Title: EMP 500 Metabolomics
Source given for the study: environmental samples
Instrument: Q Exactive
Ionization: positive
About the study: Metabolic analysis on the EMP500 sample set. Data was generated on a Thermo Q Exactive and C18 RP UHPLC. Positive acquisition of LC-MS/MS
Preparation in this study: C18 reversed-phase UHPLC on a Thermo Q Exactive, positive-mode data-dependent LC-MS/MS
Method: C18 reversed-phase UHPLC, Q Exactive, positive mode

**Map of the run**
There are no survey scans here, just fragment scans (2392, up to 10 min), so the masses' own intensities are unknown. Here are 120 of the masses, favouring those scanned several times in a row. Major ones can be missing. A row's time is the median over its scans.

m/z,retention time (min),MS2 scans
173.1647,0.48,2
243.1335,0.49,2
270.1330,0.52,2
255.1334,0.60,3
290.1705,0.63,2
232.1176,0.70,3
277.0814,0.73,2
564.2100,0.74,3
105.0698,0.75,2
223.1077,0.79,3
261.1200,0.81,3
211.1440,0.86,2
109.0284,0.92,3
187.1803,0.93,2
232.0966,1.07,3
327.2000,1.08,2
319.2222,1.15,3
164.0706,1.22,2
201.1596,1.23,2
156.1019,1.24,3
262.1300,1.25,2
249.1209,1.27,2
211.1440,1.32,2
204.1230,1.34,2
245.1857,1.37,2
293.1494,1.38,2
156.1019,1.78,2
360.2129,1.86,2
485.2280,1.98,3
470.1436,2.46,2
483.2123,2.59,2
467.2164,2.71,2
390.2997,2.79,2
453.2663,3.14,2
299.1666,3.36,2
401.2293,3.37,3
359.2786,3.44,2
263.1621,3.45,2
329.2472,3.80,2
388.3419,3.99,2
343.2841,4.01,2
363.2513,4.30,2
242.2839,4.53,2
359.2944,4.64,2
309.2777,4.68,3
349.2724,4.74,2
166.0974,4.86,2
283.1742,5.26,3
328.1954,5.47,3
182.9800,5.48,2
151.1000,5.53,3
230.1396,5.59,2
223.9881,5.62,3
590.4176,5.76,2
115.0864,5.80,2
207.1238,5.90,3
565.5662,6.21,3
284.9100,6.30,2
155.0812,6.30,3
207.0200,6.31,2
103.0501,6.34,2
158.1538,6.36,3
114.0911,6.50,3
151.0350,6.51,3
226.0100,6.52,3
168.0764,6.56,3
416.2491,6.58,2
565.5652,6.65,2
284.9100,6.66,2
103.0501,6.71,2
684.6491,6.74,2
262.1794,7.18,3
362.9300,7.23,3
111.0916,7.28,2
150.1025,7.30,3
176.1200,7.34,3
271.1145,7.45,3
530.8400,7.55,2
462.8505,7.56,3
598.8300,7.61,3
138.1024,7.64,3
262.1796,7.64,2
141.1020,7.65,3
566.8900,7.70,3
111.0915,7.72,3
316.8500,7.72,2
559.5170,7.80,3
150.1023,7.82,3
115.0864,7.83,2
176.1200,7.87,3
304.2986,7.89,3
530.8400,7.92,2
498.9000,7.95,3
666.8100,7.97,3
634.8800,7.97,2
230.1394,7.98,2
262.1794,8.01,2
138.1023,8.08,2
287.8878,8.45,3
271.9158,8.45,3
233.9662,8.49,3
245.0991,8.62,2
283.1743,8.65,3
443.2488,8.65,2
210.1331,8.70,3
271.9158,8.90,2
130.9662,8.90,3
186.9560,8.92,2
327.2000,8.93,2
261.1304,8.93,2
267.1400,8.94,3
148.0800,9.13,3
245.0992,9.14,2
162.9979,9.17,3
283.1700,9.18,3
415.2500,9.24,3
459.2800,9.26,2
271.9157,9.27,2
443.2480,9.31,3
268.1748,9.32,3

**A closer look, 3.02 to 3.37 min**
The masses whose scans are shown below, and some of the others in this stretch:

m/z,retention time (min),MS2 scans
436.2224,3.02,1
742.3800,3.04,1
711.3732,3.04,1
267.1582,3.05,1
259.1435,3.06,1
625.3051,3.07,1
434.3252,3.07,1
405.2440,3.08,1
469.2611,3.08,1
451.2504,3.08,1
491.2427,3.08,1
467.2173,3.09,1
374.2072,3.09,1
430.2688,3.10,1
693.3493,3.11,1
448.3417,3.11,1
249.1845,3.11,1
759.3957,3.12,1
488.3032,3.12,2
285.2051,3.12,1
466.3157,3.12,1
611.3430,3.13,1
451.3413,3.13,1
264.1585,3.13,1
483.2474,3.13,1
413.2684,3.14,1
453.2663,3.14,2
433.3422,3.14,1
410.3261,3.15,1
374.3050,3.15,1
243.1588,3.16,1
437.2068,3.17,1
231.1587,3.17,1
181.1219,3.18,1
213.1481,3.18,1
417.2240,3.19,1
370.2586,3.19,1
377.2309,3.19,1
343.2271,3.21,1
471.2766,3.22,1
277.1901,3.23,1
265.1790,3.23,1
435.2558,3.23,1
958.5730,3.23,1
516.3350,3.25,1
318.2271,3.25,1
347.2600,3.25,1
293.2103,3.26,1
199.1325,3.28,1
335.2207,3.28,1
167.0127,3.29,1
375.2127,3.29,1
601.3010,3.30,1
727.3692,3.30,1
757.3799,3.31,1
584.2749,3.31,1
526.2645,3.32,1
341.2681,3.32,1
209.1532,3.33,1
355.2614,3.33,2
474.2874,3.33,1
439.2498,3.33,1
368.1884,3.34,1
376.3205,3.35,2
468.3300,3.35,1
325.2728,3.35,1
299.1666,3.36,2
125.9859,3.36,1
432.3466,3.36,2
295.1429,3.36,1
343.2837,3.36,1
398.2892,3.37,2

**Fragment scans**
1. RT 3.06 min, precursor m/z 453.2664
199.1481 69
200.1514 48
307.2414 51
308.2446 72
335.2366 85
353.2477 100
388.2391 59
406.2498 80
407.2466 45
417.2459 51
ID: Ion formula probably C25H41O5S+.
Peak formulas, by exact mass: 199.1481: C15H19+ | 307.2414: C23H31+ | 335.2366: C24H31O+ | 353.2477: C24H33O2+ | 417.2459: C25H37O3S+

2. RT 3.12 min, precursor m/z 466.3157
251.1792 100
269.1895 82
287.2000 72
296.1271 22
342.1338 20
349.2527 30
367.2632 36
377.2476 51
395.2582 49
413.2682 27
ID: The ion is C26H44NO6+.
Peak formulas, by exact mass: 251.1792: C19H23+ | 287.2000: C19H27O2+ | 349.2527: C25H33O+ | 367.2632: C25H35O2+ | 377.2476: C26H33O2+ | 395.2582: C26H35O3+ | 413.2682: C26H37O4+

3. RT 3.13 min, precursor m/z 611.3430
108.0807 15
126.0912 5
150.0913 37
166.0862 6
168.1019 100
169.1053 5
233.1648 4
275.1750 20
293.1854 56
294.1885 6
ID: Ion formula probably C33H47N4O7+.
Peak formulas, by exact mass: 108.0807: C7H10N+ | 126.0912: C7H12NO+ | 150.0913: C9H12NO+ | 166.0862: C9H12NO2+ | 168.1019: C9H14NO2+ | 275.1750: C16H23N2O2+ | 293.1854: C16H25N2O3+

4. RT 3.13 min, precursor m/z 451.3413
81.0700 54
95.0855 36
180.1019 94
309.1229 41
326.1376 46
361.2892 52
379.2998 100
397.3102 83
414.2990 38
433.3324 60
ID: The ion is C27H47O5+.
Peak formulas, by exact mass: 81.0700: C6H9+ | 95.0855: C7H11+ | 361.2892: C27H37+ | 379.2998: C27H39O+ | 397.3102: C27H41O2+ | 433.3324: C27H45O4+
Possible structures for C27H46O5 [M+H]+ (probability): 4% Certonardosterol Q3, CC(C)C(O)CCC(C)C1CC(=O)C2C1(C)CCC1C3(C)CCC(O)CC3C(O)CC12O | 4% trihydroxycholestanoic acid, CC(CCCC(C)C1CCC2C3C(O)CC4CC(O)CCC4(C)C3CC(O)C12C)C(=O)O | 4% 28-Norcastasterone, CC(C)CC(O)C(O)C(C)C1CCC2C3CC(=O)C4CC(O)C(O)CC4(C)C3CCC12C | 88% not listed

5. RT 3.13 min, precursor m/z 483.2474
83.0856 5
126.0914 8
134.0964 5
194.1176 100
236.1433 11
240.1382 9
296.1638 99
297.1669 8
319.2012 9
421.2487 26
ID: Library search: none. No confident formula. By mass alone: 134.0964 C9H12N+, 126.0914 C7H12NO+.

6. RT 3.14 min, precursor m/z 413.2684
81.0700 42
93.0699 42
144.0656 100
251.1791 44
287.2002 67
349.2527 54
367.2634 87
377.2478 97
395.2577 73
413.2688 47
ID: Ion formula probably C26H37O4+.
Peak formulas, by exact mass: 81.0700: C6H9+ | 93.0699: C7H9+ | 251.1791: C19H23+ | 287.2002: C19H27O2+ | 349.2527: C25H33O+ | 367.2634: C25H35O2+ | 377.2478: C26H33O2+ | 395.2577: C26H35O3+ | 413.2688: precursor

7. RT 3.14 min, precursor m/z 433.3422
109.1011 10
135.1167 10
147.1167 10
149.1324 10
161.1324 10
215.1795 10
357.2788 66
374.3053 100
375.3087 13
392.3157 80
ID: Ion formula probably C26H45N2O3+. This ion alone may not settle the call.
Peak formulas, by exact mass: 109.1011: C8H13+ | 135.1167: C10H15+ | 147.1167: C11H15+ | 149.1324: C11H17+ | 161.1324: C12H17+ | 215.1795: C16H23+ | 357.2788: C24H37O2+ | 374.3053: C24H40NO2+ | 392.3157: C24H42NO3+

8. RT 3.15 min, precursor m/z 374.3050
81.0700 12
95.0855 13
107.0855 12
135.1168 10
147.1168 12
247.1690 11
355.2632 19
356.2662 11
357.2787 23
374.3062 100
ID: The ion is C24H40NO2+.
Peak formulas, by exact mass: 81.0700: C6H9+ | 95.0855: C7H11+ | 107.0855: C8H11+ | 135.1168: C10H15+ | 147.1168: C11H15+ | 247.1690: C16H23O2+ | 357.2787: C24H37O2+ | 374.3062: precursor

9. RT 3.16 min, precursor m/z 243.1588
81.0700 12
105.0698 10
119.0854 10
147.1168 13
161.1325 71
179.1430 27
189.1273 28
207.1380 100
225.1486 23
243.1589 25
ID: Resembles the [M+H]+ spectrum of Dodecanedioic acid (O=C(O)CCCCCCCCCCC(=O)O, m/z 231.1591); the precursor differs by +C. That gives C13H22O4 ([M+H]+). The scaffold is a hypothesis.
Peak formulas, by exact mass: 81.0700: C6H9+ | 105.0698: C8H9+ | 119.0854: C9H11+ | 147.1168: C11H15+ | 161.1325: C12H17+ | 179.1430: C12H19O+ | 189.1273: C13H17O+ | 207.1380: C13H19O2+ | 225.1486: C13H21O3+ | 243.1589: precursor

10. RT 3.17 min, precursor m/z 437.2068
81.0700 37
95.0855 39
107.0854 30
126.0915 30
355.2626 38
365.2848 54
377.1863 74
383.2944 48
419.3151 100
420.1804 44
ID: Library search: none. No confident formula. Neutral losses: NH3 to 420.1804, C2H4O2 to 377.1863. By mass alone: 126.0915 C7H12NO+, 107.0854 C8H11+, 95.0855 C7H11+, 81.0700 C6H9+.

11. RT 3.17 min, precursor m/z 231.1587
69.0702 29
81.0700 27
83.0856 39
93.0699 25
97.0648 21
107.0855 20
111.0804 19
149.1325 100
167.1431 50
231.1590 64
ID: Likely formula C12H22O4 ([M+H]+, ion C12H23O4+).
Peak formulas, by exact mass: 69.0702: C5H9+ | 81.0700: C6H9+ | 83.0856: C6H11+ | 93.0699: C7H9+ | 97.0648: C6H9O+ | 107.0855: C8H11+ | 111.0804: C7H11O+ | 149.1325: C11H17+ | 167.1431: C11H19O+ | 231.1590: precursor
Possible structures for C12H22O4 [M+H]+ (probability): 40% Dodecanedioic acid, O=C(O)CCCCCCCCCCC(=O)O | 60% not listed

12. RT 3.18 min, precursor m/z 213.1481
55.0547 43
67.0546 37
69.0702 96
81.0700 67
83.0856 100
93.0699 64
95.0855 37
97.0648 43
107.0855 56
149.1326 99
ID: Appears at about the same time as scan 11, and together they fit one molecule, C12H22O4, as [M+H]+ there and [M+H-H2O]+ here. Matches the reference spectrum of Dodecanedioic acid. Formula C12H22O4, ion [M+H-H2O]+, structure C(CCCCCCCC(=O)O)CCC(=O)O. The spectrum does not place double bonds or branches.
Peak formulas, by exact mass: 55.0547: C4H7+ | 67.0546: C5H7+ | 69.0702: C5H9+ | 81.0700: C6H9+ | 83.0856: C6H11+ | 93.0699: C7H9+ | 95.0855: C7H11+ | 97.0648: C6H9O+ | 107.0855: C8H11+ | 149.1326: C11H17+

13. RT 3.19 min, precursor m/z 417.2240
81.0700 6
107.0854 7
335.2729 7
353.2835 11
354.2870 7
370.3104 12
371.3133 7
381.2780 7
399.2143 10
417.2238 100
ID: Ion formula probably C22H34NaO6+.
Peak formulas, by exact mass: 81.0700: C6H9+ | 107.0854: C8H11+ | 399.2143: C22H32NaO5+ | 417.2238: precursor

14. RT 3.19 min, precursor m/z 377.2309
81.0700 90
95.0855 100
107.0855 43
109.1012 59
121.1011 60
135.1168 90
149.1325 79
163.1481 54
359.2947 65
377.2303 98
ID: Ion formula probably C20H34NaO5+. A better scan would help confirm this.
Peak formulas, by exact mass: 81.0700: C6H9+ | 95.0855: C7H11+ | 107.0855: C8H11+ | 109.1012: C8H13+ | 121.1011: C9H13+ | 135.1168: C10H15+ | 149.1325: C11H17+ | 163.1481: C12H19+ | 377.2303: precursor

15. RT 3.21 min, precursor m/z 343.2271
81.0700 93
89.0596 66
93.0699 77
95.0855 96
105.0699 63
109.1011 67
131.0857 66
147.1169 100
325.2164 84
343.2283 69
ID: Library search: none. No confident formula. Neutral losses: H2O to 325.2164. By mass alone: 147.1169 C11H15+, 131.0857 C10H11+, 109.1011 C8H13+, 105.0699 C8H9+, 95.0855 C7H11+, 93.0699 C7H9+, 89.0596 C4H9O2+, 81.0700 C6H9+. Possible markers: 89.0596 (polyethylene glycol unit).

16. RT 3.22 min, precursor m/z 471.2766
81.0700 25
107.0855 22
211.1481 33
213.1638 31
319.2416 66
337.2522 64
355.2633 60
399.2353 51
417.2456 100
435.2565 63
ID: Likely formula C25H42O6S ([M+H]+, ion C25H43O6S+).
Peak formulas, by exact mass: 81.0700: C6H9+ | 107.0855: C8H11+ | 211.1481: C16H19+ | 213.1638: C16H21+ | 319.2416: C24H31+ | 337.2522: C24H33O+ | 355.2633: C24H35O2+ | 399.2353: C25H35O2S+ | 417.2456: C25H37O3S+ | 435.2565: C25H39O4S+
Possible structures for C25H42O6S [M+H]+ (probability): 12% CC(CCC(=O)O)C1CCC2C3C(O)CC4CC(S(C)(=O)=O)CCC4(C)C3CC(O)C12C (in silico) | 3% CC(CCC(=O)O)C1CCC2C3C(O)CC4CC(O)CC(S(C)(=O)=O)C4(C)C3CCC12C | 85% not listed

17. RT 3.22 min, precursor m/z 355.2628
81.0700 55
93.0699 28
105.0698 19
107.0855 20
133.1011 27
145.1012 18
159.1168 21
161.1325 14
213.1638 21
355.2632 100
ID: The ion is C24H35O2+.
Peak formulas, by exact mass: 81.0700: C6H9+ | 93.0699: C7H9+ | 105.0698: C8H9+ | 107.0855: C8H11+ | 133.1011: C10H13+ | 145.1012: C11H13+ | 159.1168: C12H15+ | 161.1325: C12H17+ | 213.1638: C16H21+ | 355.2632: precursor

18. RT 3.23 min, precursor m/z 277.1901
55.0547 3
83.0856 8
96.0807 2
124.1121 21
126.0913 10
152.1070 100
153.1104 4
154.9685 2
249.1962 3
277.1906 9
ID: Ion formula probably C16H25N2O2+.
Peak formulas, by exact mass: 83.0856: C6H11+ | 124.1121: C8H14N+ | 126.0913: C7H12NO+ | 152.1070: C9H14NO+ | 277.1906: precursor

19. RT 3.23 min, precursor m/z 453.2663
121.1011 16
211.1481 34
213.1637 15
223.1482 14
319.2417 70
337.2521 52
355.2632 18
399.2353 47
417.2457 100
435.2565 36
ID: Appears at about the same time as scan 16, and the two masses fit one molecule, C25H42O6S, as [M+H]+ there and [M+H-H2O]+ here. So this ion is probably C25H41O5S+.
Peak formulas, by exact mass: 121.1011: C9H13+ | 211.1481: C16H19+ | 213.1637: C16H21+ | 223.1482: C17H19+ | 319.2417: C24H31+ | 337.2521: C24H33O+ | 355.2632: C24H35O2+ | 399.2353: C25H35O2S+ | 417.2457: C25H37O3S+ | 435.2565: C25H39O4S+

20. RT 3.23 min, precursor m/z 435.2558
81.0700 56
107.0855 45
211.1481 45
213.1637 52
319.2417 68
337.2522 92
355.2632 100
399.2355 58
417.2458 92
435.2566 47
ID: Elutes with scan 16, and the two masses fit one molecule, C25H42O6S, as [M+H]+ there and [M+H-2H2O]+ here. The ion is then C25H39O4S+.
Peak formulas, by exact mass: 81.0700: C6H9+ | 107.0855: C8H11+ | 211.1481: C16H19+ | 213.1637: C16H21+ | 319.2417: C24H31+ | 337.2522: C24H33O+ | 355.2632: C24H35O2+ | 399.2355: C25H35O2S+ | 417.2458: C25H37O3S+ | 435.2566: precursor

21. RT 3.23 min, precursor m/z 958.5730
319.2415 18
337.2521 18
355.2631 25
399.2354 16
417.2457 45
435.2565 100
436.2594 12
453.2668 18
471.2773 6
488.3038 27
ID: Appears at about the same time as scan 16, and together they fit one molecule, C25H42O6S, as [M+H]+ there and [2M+NH4]+ here. The ion is then C50H88NO12S2+.
Peak formulas, by exact mass: 319.2415: C24H31+ | 337.2521: C24H33O+ | 355.2631: C24H35O2+ | 399.2354: C25H35O2S+ | 417.2457: C25H37O3S+ | 435.2565: C25H39O4S+ | 453.2668: C25H41O5S+ | 471.2773: C25H43O6S+

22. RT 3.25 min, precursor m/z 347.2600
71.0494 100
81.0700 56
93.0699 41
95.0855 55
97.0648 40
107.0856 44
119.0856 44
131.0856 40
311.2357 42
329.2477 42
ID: The ion is C22H35O3+.
Peak formulas, by exact mass: 71.0494: C4H7O+ | 81.0700: C6H9+ | 93.0699: C7H9+ | 95.0855: C7H11+ | 97.0648: C6H9O+ | 107.0856: C8H11+ | 119.0856: C9H11+ | 131.0856: C10H11+ | 311.2357: C22H31O+ | 329.2477: C22H33O2+

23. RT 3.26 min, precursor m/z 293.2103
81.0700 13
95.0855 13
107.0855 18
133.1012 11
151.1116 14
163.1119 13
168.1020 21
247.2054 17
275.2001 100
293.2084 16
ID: The ion is C18H29O3+.
Peak formulas, by exact mass: 81.0700: C6H9+ | 95.0855: C7H11+ | 107.0855: C8H11+ | 133.1012: C10H13+ | 151.1116: C10H15O+ | 163.1119: C11H15O+ | 247.2054: C17H27O+ | 275.2001: C18H27O2+ | 293.2084: precursor

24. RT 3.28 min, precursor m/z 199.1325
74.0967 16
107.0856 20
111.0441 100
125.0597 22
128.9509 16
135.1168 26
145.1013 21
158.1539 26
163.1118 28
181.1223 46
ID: The ion is C11H19O3+.
Peak formulas, by exact mass: 107.0856: C8H11+ | 111.0441: C6H7O2+ | 125.0597: C7H9O2+ | 135.1168: C10H15+ | 145.1013: C11H13+ | 163.1118: C11H15O+ | 181.1223: C11H17O2+

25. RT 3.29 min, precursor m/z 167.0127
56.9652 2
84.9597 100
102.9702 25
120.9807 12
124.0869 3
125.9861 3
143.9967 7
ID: Likely inorganic or metal-containing ion.

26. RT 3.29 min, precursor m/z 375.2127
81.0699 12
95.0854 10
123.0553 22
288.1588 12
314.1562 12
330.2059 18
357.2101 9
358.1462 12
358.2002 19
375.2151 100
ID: Likely formula C20H32O5 ([M+Na]+, ion C20H32NaO5+). A better scan would help confirm this.
Peak formulas, by exact mass: 81.0699: C6H9+ | 95.0854: C7H11+ | 375.2151: precursor
Possible structures for C20H32O5 [M+Na]+ (probability): 28% 15-keto Prostaglandin E1, CCCCCC(=O)C=CC1C(O)CC(=O)C1CCCCCCC(=O)O | 14% PGI2, CCCCCC(O)C=CC1C(O)CC2OC(=CCCCC(=O)O)CC21 | 6% Prostaglandin H2, CCCCCC(O)C=CC1C2CC(OO2)C1CC=CCCCC(=O)O | 52% not listed

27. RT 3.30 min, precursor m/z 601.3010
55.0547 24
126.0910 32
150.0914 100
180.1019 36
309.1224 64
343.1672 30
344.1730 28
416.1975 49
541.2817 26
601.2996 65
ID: Likely formula C34H40N4O6 ([M+H]+, ion C34H41N4O6+). Likely class: Tetrapyrroles and derivatives.
Peak formulas, by exact mass: 55.0547: C4H7+ | 126.0910: C7H12NO+ | 150.0914: C9H12NO+ | 180.1019: C10H14NO2+ | 309.1224: C18H17N2O3+ | 343.1672: C22H21N3O+• | 344.1730: C19H24N2O4+• | 416.1975: C25H26N3O3+ | 541.2817: C32H37N4O4+ | 601.2996: precursor

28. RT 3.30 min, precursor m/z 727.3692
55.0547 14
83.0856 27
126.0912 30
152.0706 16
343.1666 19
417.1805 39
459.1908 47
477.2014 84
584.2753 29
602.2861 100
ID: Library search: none. No confident formula. By mass alone: 152.0706 C8H10NO2+, 126.0912 C7H12NO+, 83.0856 C6H11+, 55.0547 C4H7+.

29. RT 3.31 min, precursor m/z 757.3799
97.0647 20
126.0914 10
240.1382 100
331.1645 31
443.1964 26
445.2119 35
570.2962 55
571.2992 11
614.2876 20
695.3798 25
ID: Ion formula probably C42H53N4O9+.
Peak formulas, by exact mass: 97.0647: C6H9O+ | 126.0914: C7H12NO+ | 240.1382: C16H18NO+ | 331.1645: C18H23N2O4+ | 443.1964: C27H27N2O4+ | 445.2119: C27H29N2O4+ | 570.2962: C34H40N3O5+ | 695.3798: C41H51N4O6+

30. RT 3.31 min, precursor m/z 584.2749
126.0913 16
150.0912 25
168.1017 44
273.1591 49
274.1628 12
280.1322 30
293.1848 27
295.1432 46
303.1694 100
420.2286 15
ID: The ion is C34H38N3O6+. This ion alone may not settle the call.
Peak formulas, by exact mass: 126.0913: C7H12NO+ | 150.0912: C9H12NO+ | 168.1017: C9H14NO2+ | 273.1591: C16H21N2O2+ | 280.1322: C18H18NO2+ | 293.1848: C16H25N2O3+ | 295.1432: C18H19N2O2+ | 303.1694: C17H23N2O3+ | 420.2286: C25H30N3O3+

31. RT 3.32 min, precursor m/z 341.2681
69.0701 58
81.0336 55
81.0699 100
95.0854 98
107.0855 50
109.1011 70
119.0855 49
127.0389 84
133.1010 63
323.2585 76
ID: Likely formula C20H36O4 ([M+H]+, ion C20H37O4+).
Peak formulas, by exact mass: 69.0701: C5H9+ | 81.0336: C5H5O+ | 81.0699: C6H9+ | 95.0854: C7H11+ | 107.0855: C8H11+ | 109.1011: C8H13+ | 119.0855: C9H11+ | 127.0389: C6H7O3+ | 133.1010: C10H13+ | 323.2585: C20H35O3+

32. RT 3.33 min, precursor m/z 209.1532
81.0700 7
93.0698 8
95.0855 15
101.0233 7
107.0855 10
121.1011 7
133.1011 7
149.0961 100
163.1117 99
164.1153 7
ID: The ion is C13H21O2+.
Peak formulas, by exact mass: 81.0700: C6H9+ | 93.0698: C7H9+ | 95.0855: C7H11+ | 107.0855: C8H11+ | 121.1011: C9H13+ | 133.1011: C10H13+ | 149.0961: C10H13O+ | 163.1117: C11H15O+

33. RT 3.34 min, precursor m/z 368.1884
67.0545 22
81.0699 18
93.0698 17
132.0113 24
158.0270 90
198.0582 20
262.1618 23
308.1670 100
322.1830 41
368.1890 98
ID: Likely formula C19H29NO4S ([M+H]+, ion C19H30NO4S+).
Peak formulas, by exact mass: 67.0545: C5H7+ | 81.0699: C6H9+ | 93.0698: C7H9+ | 132.0113: C4H6NO2S+ | 158.0270: C6H8NO2S+ | 198.0582: C9H12NO2S+ | 262.1618: C16H24NS+ | 308.1670: C17H26NO2S+ | 322.1830: C18H28NO2S+ | 368.1890: precursor

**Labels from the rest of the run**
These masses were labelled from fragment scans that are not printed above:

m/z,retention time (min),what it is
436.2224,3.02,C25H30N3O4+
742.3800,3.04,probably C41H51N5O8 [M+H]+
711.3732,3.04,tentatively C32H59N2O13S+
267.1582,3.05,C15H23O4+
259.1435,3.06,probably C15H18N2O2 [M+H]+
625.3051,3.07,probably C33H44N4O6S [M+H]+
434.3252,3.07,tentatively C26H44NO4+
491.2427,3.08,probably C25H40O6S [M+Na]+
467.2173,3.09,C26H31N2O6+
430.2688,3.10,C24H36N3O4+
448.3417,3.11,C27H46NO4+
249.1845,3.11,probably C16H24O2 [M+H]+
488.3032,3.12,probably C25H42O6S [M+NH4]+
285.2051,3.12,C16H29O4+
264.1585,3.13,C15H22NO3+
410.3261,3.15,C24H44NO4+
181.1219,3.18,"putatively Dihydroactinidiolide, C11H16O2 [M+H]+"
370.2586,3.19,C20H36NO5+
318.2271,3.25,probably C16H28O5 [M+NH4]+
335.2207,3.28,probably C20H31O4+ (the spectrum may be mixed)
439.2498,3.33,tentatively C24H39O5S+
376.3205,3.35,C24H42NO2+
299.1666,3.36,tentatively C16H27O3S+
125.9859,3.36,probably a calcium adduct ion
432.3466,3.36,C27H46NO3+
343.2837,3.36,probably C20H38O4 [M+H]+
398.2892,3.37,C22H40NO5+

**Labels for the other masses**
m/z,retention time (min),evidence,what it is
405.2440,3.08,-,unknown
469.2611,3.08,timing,probably [M+H]+ of the molecule that gives 491.2427 (C25H40O6S)
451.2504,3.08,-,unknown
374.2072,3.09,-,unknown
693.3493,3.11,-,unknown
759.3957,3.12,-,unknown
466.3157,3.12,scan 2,C26H44NO6+
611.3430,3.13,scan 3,tentatively C33H47N4O7+
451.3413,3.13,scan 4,C27H47O5+
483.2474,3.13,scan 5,unknown
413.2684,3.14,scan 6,tentatively C26H37O4+
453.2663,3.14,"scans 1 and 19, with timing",probably [M+H-H2O]+ of the molecule that gives 471.2766 (C25H42O6S)
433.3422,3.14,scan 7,tentatively C26H45N2O3+
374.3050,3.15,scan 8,C24H40NO2+
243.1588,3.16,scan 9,probably C13H22O4 [M+H]+
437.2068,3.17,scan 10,unknown
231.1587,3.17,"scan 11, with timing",probably [M+H]+ of the molecule that gives 213.1481 (putatively Dodecanedioic acid or an isomer)
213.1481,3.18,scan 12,"putatively Dodecanedioic acid or an isomer, C12H22O4 [M+H-H2O]+"
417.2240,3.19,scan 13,tentatively C22H34NaO6+
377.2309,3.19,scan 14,tentatively C20H34NaO5+
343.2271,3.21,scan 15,unknown
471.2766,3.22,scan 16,probably C25H42O6S [M+H]+
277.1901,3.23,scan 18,tentatively C16H25N2O2+
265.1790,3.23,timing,probably [M+H-2H2O]+ of the molecule that gives 318.2271 (C16H28O5)
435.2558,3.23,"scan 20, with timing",probably [M+H-2H2O]+ of the molecule that gives 471.2766 (C25H42O6S)
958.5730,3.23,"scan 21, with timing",probably [2M+NH4]+ of the molecule that gives 471.2766 (C25H42O6S)
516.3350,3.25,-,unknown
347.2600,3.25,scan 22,C22H35O3+
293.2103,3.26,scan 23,C18H29O3+
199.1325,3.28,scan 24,C11H19O3+
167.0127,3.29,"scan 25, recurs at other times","probably an inorganic or metal-containing ion (perhaps background, or a peak's tail)"
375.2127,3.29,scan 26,probably C20H32O5 [M+Na]+
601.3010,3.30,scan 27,probably C34H40N4O6 [M+H]+
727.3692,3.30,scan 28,unknown
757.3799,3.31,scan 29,tentatively C42H53N4O9+
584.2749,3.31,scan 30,probably C34H38N3O6+
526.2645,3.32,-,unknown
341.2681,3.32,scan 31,probably C20H36O4 [M+H]+
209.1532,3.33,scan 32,C13H21O2+
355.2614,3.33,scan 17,C24H35O2+
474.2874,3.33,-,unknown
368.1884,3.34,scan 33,probably C19H29NO4S [M+H]+
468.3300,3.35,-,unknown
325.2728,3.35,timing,probably [M+H-H2O]+ of the molecule that gives 343.2837 (C20H38O4)
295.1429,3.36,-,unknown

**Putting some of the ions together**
- At 3.08 min, 2 masses probably come from one molecule, C25H40O6S: 491.2427 [M+Na]+ and 469.2611 [M+H]+.
- At 3.18 min, 2 masses probably come from one molecule, putatively Dodecanedioic acid or an isomer (C12H22O4): 213.1481 [M+H-H2O]+ and 231.1587 [M+H]+.
- At 3.22 min, 4 masses probably come from one molecule, C25H42O6S: 471.2766 [M+H]+, 453.2663 [M+H-H2O]+, 435.2558 [M+H-2H2O]+ and 958.5730 [2M+NH4]+.
- At 3.25 min, 2 masses probably come from one molecule, C16H28O5: 318.2271 [M+NH4]+ and 265.1790 [M+H-2H2O]+.
- At 3.36 min, 2 masses probably come from one molecule, C20H38O4: 343.2837 [M+H]+ and 325.2728 [M+H-H2O]+.